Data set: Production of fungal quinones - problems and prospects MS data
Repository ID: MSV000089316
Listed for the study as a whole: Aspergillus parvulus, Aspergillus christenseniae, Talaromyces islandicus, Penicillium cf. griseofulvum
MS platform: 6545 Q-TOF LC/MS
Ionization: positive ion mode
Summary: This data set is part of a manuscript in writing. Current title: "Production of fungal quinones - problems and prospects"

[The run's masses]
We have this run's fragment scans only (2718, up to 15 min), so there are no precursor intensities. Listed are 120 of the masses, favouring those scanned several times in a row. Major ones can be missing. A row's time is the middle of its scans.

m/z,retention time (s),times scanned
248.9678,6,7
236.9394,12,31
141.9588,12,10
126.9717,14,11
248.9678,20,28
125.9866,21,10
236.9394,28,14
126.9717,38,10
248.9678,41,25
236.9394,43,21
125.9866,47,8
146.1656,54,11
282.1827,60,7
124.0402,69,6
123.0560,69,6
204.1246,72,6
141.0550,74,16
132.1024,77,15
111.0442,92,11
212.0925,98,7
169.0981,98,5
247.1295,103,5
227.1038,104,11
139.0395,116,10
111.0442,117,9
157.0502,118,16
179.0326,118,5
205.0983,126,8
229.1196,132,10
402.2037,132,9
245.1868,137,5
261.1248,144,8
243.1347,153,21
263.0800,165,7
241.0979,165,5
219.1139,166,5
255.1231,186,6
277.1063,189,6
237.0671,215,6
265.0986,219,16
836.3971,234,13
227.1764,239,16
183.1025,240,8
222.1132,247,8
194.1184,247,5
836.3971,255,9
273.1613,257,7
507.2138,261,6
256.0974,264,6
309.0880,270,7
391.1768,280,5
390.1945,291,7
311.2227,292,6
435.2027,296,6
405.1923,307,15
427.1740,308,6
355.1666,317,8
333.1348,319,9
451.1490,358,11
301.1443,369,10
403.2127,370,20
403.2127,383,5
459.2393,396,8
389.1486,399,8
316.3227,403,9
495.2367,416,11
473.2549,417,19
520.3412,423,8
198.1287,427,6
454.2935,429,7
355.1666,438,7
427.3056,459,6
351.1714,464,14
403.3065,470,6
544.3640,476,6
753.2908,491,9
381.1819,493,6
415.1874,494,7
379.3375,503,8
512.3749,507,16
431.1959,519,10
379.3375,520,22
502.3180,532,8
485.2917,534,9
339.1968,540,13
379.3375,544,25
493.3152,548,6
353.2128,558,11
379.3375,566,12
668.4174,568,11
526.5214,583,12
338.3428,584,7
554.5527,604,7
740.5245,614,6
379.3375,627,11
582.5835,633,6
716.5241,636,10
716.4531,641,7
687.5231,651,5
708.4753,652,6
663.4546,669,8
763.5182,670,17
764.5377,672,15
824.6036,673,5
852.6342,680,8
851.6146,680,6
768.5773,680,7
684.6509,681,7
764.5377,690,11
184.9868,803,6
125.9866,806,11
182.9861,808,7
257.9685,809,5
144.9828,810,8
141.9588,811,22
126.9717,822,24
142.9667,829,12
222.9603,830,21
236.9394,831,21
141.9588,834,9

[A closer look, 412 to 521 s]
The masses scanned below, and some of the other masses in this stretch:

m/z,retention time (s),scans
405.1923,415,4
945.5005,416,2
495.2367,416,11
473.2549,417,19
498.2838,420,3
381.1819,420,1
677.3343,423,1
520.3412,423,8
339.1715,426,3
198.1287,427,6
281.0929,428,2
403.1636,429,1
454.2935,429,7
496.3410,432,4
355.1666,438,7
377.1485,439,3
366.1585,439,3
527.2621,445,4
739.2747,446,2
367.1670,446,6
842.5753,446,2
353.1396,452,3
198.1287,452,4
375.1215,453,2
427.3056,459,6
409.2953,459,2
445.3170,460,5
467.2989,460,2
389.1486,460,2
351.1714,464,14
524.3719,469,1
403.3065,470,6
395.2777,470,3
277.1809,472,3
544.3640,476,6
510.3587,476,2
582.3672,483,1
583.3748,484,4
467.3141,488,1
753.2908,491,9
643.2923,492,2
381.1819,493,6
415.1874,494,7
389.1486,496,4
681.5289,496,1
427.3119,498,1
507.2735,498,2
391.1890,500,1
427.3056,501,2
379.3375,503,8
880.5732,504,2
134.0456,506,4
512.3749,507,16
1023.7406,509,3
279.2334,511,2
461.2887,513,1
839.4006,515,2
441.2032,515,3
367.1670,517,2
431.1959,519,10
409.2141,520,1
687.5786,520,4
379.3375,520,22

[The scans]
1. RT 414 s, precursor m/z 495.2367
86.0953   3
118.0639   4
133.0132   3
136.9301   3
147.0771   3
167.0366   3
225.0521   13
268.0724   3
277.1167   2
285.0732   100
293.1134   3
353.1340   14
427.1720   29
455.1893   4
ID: C27H36NaO7+; most likely C27H36O7 as [M+Na]+. No structure assigned.
Peak formulas, by exact mass: 427.1720 = C22H28NaO7+ (C5H8 lost); 353.1340 = C19H22NaO5+; 225.0521 = C12H10NaO3+
Possible structures for C27H36O7 [M+Na]+ (probability): 0.50 Avertoxin A, CCC1OC2OC(C=CC=CC=Cc3oc(=O)cc(OCC=C(C)C)c3C)C(O)C2(C)C1(C)O; 0.06 C=CC(C)(C)Oc1ccc(C=CC(OC)=C(C)C(=COC)C(=O)OC)cc1OCC1OC1(C)C; 0.44 other

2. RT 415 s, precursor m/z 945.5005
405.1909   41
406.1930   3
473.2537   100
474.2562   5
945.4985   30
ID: Elutes with scan 1, and the two masses fit one molecule, C27H36O7, as [M+Na]+ there and [2M+H]+ here. That would make the ion C54H73O14+.
Peak formulas, by exact mass: 945.4985 = precursor; 473.2537 = C27H37O7+; 405.1909 = C22H29O7+

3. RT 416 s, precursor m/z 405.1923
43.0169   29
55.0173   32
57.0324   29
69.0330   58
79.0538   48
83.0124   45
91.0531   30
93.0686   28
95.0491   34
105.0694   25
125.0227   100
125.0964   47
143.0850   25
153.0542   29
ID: Ion formula C22H29O7+; adduct and structure open. Possibly formed in the source.
Peak formulas, by exact mass: 153.0542 = C8H9O3+; 143.0850 = C11H11+; 125.0964 = C8H13O+; 125.0227 = C6H5O3+; 105.0694 = C8H9+; 95.0491 = C6H7O+; 93.0686 = C7H9+; 91.0531 = C7H7+; 83.0124 = C4H3O2+; 79.0538 = C6H7+; 69.0330 = C4H5O+; 57.0324 = C3H5O+; 55.0173 = C3H3O+; 43.0169 = C2H3O+

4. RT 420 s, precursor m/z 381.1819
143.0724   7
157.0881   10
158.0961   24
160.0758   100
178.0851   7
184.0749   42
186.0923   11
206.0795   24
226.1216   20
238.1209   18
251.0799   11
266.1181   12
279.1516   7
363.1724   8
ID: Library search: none. Ranked ion formulas (unconfirmed): C14H29N4O6S+, score 0.10. Low-mass fragments fit 158.0961 C11H12N+.

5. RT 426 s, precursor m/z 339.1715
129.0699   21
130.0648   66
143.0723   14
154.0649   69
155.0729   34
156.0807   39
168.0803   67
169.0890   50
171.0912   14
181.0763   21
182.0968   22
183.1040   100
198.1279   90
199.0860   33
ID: C20H23N2O3+; most likely C20H22N2O3 as [M+H]+. No structure assigned.
Peak formulas, by exact mass: 199.0860 = C12H11N2O+; 198.1279 = C14H16N+; 183.1040 = C13H13N+•; 182.0968 = C13H12N+; 181.0763 = C12H9N2+; 169.0890 = C12H11N+•; 168.0803 = C12H10N+; 156.0807 = C11H10N+; 155.0729 = C11H9N+•; 154.0649 = C11H8N+; 143.0723 = C10H9N+•; 130.0648 = C9H8N+; 129.0699 = C10H9+

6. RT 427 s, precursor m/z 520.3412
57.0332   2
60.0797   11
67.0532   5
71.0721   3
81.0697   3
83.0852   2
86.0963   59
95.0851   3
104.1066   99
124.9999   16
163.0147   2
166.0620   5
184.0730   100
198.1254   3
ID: lysophosphatidylcholine; LPC 18:2; C26H50NO7P; [M+H]+.
Peak formulas, by exact mass: 184.0730 = C5H15NO4P+; 166.0620 = C5H13NO3P+; 124.9999 = C2H6O4P+; 104.1066 = C5H14NO+; 86.0963 = C5H12N+; 67.0532 = C5H7+; 60.0797 = C3H10N+

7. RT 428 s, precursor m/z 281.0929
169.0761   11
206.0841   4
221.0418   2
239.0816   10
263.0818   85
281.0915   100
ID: Ion formula C16H13N2O3+; adduct and structure open.
Peak formulas, by exact mass: 281.0915 = precursor; 263.0818 = C16H11N2O2+ (H2O lost); 239.0816 = C14H11N2O2+ (C2H2O lost); 169.0761 = C11H9N2+

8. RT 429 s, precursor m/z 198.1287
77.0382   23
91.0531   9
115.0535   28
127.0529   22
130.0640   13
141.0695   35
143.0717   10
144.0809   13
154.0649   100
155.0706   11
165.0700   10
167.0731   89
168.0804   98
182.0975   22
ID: Ion formula C14H16N+; adduct and structure open.
Peak formulas, by exact mass: 168.0804 = C12H10N+ (C2H6 lost); 154.0649 = C11H8N+ (C3H8 lost); 144.0809 = C10H10N+ (C4H6 lost); 141.0695 = C11H9+ (C3H7N lost); 130.0640 = C9H8N+ (C5H8 lost); 127.0529 = C10H7+ (C4H9N lost); 115.0535 = C9H7+ (C5H9N lost); 91.0531 = C7H7+; 77.0382 = C6H5+

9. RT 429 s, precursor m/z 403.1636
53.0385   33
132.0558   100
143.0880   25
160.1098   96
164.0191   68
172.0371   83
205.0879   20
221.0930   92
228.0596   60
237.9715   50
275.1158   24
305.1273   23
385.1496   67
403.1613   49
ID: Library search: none. No formula scored well. Precursor loses H2O to 385.1496. Low-mass fragments fit 53.0385 C4H5+.

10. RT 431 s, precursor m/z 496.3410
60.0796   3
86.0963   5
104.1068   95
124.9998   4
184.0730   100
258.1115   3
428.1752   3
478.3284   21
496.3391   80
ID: Level 3: LPC 16:0 | C24H50NO7P | [M+H]+.
Peak formulas, by exact mass: 496.3391 = precursor; 478.3284 = C24H49NO6P+ (H2O lost); 184.0730 = C5H15NO4P+; 104.1068 = C5H14NO+; 86.0963 = C5H12N+

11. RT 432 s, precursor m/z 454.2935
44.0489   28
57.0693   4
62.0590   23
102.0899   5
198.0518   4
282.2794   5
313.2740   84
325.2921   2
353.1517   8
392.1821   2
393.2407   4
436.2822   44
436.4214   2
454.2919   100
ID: Fragments are those of a lysophosphatidylethanolamine. Mass fits LPE 16:0, C21H44NO7P, as [M+H]+.
Peak formulas, by exact mass: 454.2919 = precursor; 436.2822 = C21H43NO6P+ (H2O lost); 393.2407 = C19H38O6P+ (C2H7NO lost); 313.2740 = C19H37O3+; 282.2794 = C18H36NO+; 198.0518 = C5H13NO5P+; 102.0899 = C5H12NO+; 62.0590 = C2H8NO+; 57.0693 = C4H9+; 44.0489 = C2H6N+

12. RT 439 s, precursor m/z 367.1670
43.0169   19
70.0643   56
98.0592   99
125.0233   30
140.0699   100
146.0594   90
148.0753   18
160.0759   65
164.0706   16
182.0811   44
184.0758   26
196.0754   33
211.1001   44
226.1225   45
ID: C21H23N2O4+; most likely C21H22N2O4 as [M+H]+. No structure assigned.
Peak formulas, by exact mass: 226.1225 = C15H16NO+; 196.0754 = C13H10NO+; 184.0758 = C12H10NO+; 182.0811 = C9H12NO3+; 164.0706 = C9H10NO2+; 160.0759 = C10H10NO+; 148.0753 = C9H10NO+; 146.0594 = C9H8NO+; 140.0699 = C7H10NO2+; 125.0233 = C6H5O3+; 98.0592 = C5H8NO+; 70.0643 = C4H8N+; 43.0169 = C2H3O+

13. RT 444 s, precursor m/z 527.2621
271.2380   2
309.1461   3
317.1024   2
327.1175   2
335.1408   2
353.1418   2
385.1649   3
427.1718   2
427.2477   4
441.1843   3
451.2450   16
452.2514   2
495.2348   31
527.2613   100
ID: C28H40NaO8+; most likely C28H40O8 as [M+Na]+. No structure assigned.
Peak formulas, by exact mass: 527.2613 = precursor; 495.2348 = C27H36NaO7+ (CH4O lost); 441.1843 = C23H30NaO7+ (C5H10O lost); 427.2477 = C26H35O5+; 427.1718 = C22H28NaO7+; 385.1649 = C22H25O6+; 327.1175 = C17H20NaO5+; 317.1024 = C17H17O6+

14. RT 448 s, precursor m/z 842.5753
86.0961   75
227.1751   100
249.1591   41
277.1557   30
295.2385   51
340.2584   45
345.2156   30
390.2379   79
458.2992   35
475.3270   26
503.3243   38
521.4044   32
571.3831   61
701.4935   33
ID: C45H76N7O8+; most likely C45H75N7O8 as [M+H]+. No structure assigned.
Peak formulas, by exact mass: 345.2156 = C20H29N2O3+; 340.2584 = C18H34N3O3+; 295.2385 = C17H31N2O2+; 249.1591 = C14H21N2O2+; 227.1751 = C12H23N2O2+; 86.0961 = C5H12N+

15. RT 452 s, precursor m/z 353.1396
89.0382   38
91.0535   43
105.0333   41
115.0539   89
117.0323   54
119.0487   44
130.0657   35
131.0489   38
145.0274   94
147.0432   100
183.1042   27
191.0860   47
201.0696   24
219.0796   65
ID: C21H21O5+; most likely C21H20O5 as [M+H]+. No structure assigned.
Peak formulas, by exact mass: 219.0796 = C16H11O+; 201.0696 = C16H9+; 191.0860 = C15H11+; 147.0432 = C9H7O2+; 145.0274 = C9H5O2+; 131.0489 = C9H7O+; 119.0487 = C8H7O+; 117.0323 = C8H5O+; 115.0539 = C9H7+; 105.0333 = C7H5O+; 91.0535 = C7H7+; 89.0382 = C7H5+

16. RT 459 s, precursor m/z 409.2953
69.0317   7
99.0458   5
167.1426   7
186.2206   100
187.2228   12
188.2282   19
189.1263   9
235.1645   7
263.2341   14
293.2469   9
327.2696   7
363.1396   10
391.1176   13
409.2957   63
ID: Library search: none. No formula scored well. Precursor loses C6H10O4 to 263.2341.

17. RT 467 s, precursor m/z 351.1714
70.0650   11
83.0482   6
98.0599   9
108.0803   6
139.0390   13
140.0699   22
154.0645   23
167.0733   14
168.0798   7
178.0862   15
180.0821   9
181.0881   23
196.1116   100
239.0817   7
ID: C21H23N2O3+; most likely C21H22N2O3 as [M+H]+. No structure assigned.
Peak formulas, by exact mass: 239.0817 = C14H11N2O2+; 196.1116 = C14H14N+; 181.0881 = C13H11N+•; 178.0862 = C10H12NO2+; 168.0798 = C12H10N+; 167.0733 = C12H9N+•; 154.0645 = C11H8N+; 140.0699 = C7H10NO2+; 139.0390 = C7H7O3+; 108.0803 = C7H10N+; 98.0599 = C5H8NO+; 83.0482 = C5H7O+; 70.0650 = C4H8N+

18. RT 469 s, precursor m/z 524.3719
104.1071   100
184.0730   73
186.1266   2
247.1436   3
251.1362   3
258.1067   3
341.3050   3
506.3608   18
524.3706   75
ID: lysophosphatidylcholine; LPC 18:0; C26H54NO7P; [M+H]+. The spectrum gives chain length, not branching or attachment site.
Peak formulas, by exact mass: 524.3706 = precursor; 506.3608 = C26H53NO6P+ (H2O lost); 184.0730 = C5H15NO4P+; 104.1071 = C5H14NO+

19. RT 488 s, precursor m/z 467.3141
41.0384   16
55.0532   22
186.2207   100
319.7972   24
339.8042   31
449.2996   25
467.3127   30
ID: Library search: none. No formula scored well. Precursor loses H2O to 449.2996. Low-mass fragments fit 55.0532 C4H7+, 41.0384 C3H5+.

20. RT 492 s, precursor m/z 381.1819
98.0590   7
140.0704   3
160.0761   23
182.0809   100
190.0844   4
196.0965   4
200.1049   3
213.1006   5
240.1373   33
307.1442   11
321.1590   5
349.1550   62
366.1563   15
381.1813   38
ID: C22H25N2O4+; most likely C22H24N2O4 as [M+H]+. No structure assigned.
Peak formulas, by exact mass: 381.1813 = precursor; 366.1563 = C21H22N2O4+•; 349.1550 = C21H21N2O3+ (CH4O lost); 321.1590 = C20H21N2O2+ (C2H4O2 lost); 307.1442 = C19H19N2O2+ (C3H6O2 lost); 240.1373 = C16H18NO+; 213.1006 = C13H13N2O+; 196.0965 = C10H14NO3+; 182.0809 = C9H12NO3+; 160.0761 = C10H10NO+; 98.0590 = C5H8NO+

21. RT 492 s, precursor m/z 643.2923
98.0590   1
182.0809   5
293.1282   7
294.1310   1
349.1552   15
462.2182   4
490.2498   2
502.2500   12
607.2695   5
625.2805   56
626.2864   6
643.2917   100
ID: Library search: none. Ranked ion formulas (unconfirmed): C26H47N2O16+, score 0.28.

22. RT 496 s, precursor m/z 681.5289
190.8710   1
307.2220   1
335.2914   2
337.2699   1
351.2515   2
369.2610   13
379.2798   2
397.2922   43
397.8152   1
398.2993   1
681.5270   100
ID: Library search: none. Ranked ion formulas (unconfirmed): C38H74NaO8+, score 0.33.

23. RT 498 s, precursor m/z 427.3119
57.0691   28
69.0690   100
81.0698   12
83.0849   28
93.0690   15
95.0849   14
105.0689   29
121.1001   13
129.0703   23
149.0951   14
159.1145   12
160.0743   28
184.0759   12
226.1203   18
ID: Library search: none. No formula scored well. Low-mass fragments fit 129.0703 C10H9+, 121.1001 C9H13+, 105.0689 C8H9+, 95.0849 C7H11+, 93.0690 C7H9+, 83.0849 C6H11+, 81.0698 C6H9+, 69.0690 C5H9+, 57.0691 C4H9+.

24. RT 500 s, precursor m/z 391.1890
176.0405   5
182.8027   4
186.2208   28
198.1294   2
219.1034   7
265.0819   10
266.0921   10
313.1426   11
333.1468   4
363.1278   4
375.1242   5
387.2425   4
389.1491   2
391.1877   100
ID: Best ion formula, uncertain: C23H28NaO4+. Another ion of the same compound would help confirm this.

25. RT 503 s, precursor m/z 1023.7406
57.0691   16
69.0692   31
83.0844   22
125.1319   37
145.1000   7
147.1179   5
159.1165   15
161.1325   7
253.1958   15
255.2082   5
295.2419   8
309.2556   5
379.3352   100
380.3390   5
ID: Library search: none. No formula scored well. Low-mass fragments fit 161.1325 C12H17+, 159.1165 C12H15+, 145.1000 C11H13+, 125.1319 C9H17+, 83.0844 C6H11+, 69.0692 C5H9+, 57.0691 C4H9+.

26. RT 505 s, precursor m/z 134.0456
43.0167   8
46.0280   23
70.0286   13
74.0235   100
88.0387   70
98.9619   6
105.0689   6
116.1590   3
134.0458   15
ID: Putatively Aspartic acid (C4H7NO4, [M+H]+): C(=O)(O)C(N)CC(=O)O.
Peak formulas, by exact mass: 134.0458 = precursor; 88.0387 = C3H6NO2+ (CH2O2 lost); 74.0235 = C2H4NO2+ (C2H4O2 lost); 70.0286 = C3H4NO+ (CH2O2 + H2O lost); 46.0280 = CH4NO+ (C3H4O3 lost); 43.0167 = C2H3O+ (C2H5NO3 lost)

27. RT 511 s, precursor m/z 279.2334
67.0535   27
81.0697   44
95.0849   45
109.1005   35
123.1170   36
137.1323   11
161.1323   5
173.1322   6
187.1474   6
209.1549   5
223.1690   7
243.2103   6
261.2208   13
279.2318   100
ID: FA 18:3, C18H30O2, [M+H]+ (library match). Double-bond position and branching are not determined.
Peak formulas, by exact mass: 279.2318 = precursor; 261.2208 = C18H29O+ (H2O lost); 243.2103 = C18H27+ (2 H2O lost); 223.1690 = C14H23O2+ (C4H8 lost); 161.1323 = C12H17+; 137.1323 = C10H17+; 123.1170 = C9H15+; 109.1005 = C8H13+; 95.0849 = C7H11+; 81.0697 = C6H9+; 67.0535 = C5H7+

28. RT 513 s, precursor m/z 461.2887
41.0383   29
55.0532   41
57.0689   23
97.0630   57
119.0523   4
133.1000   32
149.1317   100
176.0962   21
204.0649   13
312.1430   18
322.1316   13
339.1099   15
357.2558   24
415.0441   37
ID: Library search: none. No formula scored well. Low-mass fragments fit 149.1317 C11H17+, 133.1000 C10H13+, 57.0689 C4H9+, 55.0532 C4H7+, 41.0383 C3H5+.

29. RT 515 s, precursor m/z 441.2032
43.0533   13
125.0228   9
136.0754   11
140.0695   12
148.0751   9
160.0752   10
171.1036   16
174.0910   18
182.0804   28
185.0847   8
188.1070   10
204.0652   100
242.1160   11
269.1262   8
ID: C24H29N2O6+; most likely C24H28N2O6 as [M+H]+. No structure assigned.
Peak formulas, by exact mass: 269.1262 = C16H17N2O2+; 242.1160 = C15H16NO2+; 204.0652 = C11H10NO3+; 188.1070 = C12H14NO+; 182.0804 = C9H12NO3+; 174.0910 = C11H12NO+; 171.1036 = C12H13N+•; 160.0752 = C10H10NO+; 148.0751 = C9H10NO+; 140.0695 = C7H10NO2+; 136.0754 = C8H10NO+; 125.0228 = C6H5O3+; 43.0533 = C3H7+

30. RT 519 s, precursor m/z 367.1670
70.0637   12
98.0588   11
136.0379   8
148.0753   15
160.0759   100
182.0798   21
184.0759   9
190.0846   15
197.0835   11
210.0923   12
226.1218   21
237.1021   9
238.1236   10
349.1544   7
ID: C21H23N2O4+; most likely C21H22N2O4 as [M+H]+. No structure assigned.
Peak formulas, by exact mass: 349.1544 = C21H21N2O3+ (H2O lost); 237.1021 = C15H13N2O+; 226.1218 = C15H16NO+; 197.0835 = C13H11NO+•; 190.0846 = C11H12NO2+; 184.0759 = C12H10NO+; 182.0798 = C9H12NO3+; 160.0759 = C10H10NO+; 148.0753 = C9H10NO+; 136.0379 = C7H6NO2+; 98.0588 = C5H8NO+
Possible structures for C21H22N2O4 [M+H]+ (probability): 0.23 Speradine a, CC(=O)C1=C(O)C2C3C4C(=O)N(C)c5cccc(c54)CC3C(C)(C)N2C1=O; 0.77 other

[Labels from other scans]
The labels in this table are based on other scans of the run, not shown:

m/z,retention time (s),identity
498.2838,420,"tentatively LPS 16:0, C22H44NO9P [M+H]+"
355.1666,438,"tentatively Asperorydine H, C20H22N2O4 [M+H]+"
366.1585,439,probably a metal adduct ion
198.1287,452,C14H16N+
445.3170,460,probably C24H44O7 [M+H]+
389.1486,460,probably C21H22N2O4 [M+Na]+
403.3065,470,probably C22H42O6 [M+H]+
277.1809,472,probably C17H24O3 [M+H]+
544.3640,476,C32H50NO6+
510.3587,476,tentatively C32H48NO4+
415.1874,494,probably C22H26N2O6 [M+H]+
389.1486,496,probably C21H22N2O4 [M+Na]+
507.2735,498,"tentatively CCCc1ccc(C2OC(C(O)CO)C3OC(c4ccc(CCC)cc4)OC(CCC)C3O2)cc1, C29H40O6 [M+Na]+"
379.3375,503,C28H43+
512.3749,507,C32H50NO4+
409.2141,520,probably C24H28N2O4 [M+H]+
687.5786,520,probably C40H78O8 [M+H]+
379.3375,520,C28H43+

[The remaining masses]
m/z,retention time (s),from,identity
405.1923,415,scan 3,C22H29O7+
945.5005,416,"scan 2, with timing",probably [2M+H]+ of the molecule that gives 495.2367 (C27H36O7)
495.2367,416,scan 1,probably C27H36O7 [M+Na]+
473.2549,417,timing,probably [M+H]+ of the molecule that gives 495.2367 (C27H36O7)
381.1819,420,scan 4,unlabelled
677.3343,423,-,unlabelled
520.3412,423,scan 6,"LPC 18:2, C26H50NO7P [M+H]+"
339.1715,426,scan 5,probably C20H22N2O3 [M+H]+
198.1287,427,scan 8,C14H16N+
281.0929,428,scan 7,C16H13N2O3+
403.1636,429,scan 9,unlabelled
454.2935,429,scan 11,"LPE 16:0, C21H44NO7P [M+H]+"
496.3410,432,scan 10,"LPC 16:0, C24H50NO7P [M+H]+"
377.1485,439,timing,probably [M+Na]+ of the molecule that gives 355.1666 (tentatively Asperorydine H)
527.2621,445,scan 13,probably C28H40O8 [M+Na]+
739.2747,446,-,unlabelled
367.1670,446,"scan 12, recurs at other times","probably C21H22N2O4 [M+H]+ (perhaps background, or a peak's tail)"
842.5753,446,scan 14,probably C45H75N7O8 [M+H]+
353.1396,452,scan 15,probably C21H20O5 [M+H]+
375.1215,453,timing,probably [M+Na]+ of the molecule that gives 353.1396 (C21H20O5)
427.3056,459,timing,probably [M+H-H2O]+ of the molecule that gives 445.3170 (C24H44O7)
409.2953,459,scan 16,unlabelled
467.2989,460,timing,probably [M+Na]+ of the molecule that gives 445.3170 (C24H44O7)
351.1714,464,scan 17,probably C21H22N2O3 [M+H]+
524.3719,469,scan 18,"LPC 18:0, C26H54NO7P [M+H]+"
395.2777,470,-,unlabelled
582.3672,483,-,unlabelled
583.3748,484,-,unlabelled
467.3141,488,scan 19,unlabelled
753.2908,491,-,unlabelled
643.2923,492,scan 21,unlabelled
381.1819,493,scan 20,probably C22H24N2O4 [M+H]+
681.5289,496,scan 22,unlabelled
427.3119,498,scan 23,unlabelled
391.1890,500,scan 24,tentatively C23H28NaO4+
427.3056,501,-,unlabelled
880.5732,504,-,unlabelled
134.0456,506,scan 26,"putatively Aspartic acid, C4H7NO4 [M+H]+"
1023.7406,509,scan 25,unlabelled
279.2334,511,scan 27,"putatively FA 18:3, C18H30O2 [M+H]+"
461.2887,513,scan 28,unlabelled
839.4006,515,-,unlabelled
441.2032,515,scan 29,probably C24H28N2O6 [M+H]+
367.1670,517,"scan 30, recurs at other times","probably C21H22N2O4 [M+H]+ (perhaps background, or a peak's tail)"
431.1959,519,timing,probably [M+Na]+ of the molecule that gives 409.2141 (C24H28N2O4)

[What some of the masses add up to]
- At 416 s, 3 masses probably come from one molecule, C27H36O7: 495.2367 [M+Na]+, 473.2549 [M+H]+ and 945.5005 [2M+H]+.
- At 438 s, 2 masses probably come from one molecule, tentatively Asperorydine H (C20H22N2O4): 355.1666 [M+H]+ and 377.1485 [M+Na]+.
- At 452 s, 2 masses probably come from one molecule, C21H20O5: 353.1396 [M+H]+ and 375.1215 [M+Na]+.
- At 460 s, 3 masses probably come from one molecule, C24H44O7: 445.3170 [M+H]+, 467.2989 [M+Na]+ and 427.3056 [M+H-H2O]+.
- At 520 s, 2 masses probably come from one molecule, C24H28N2O4: 409.2141 [M+H]+ and 431.1959 [M+Na]+.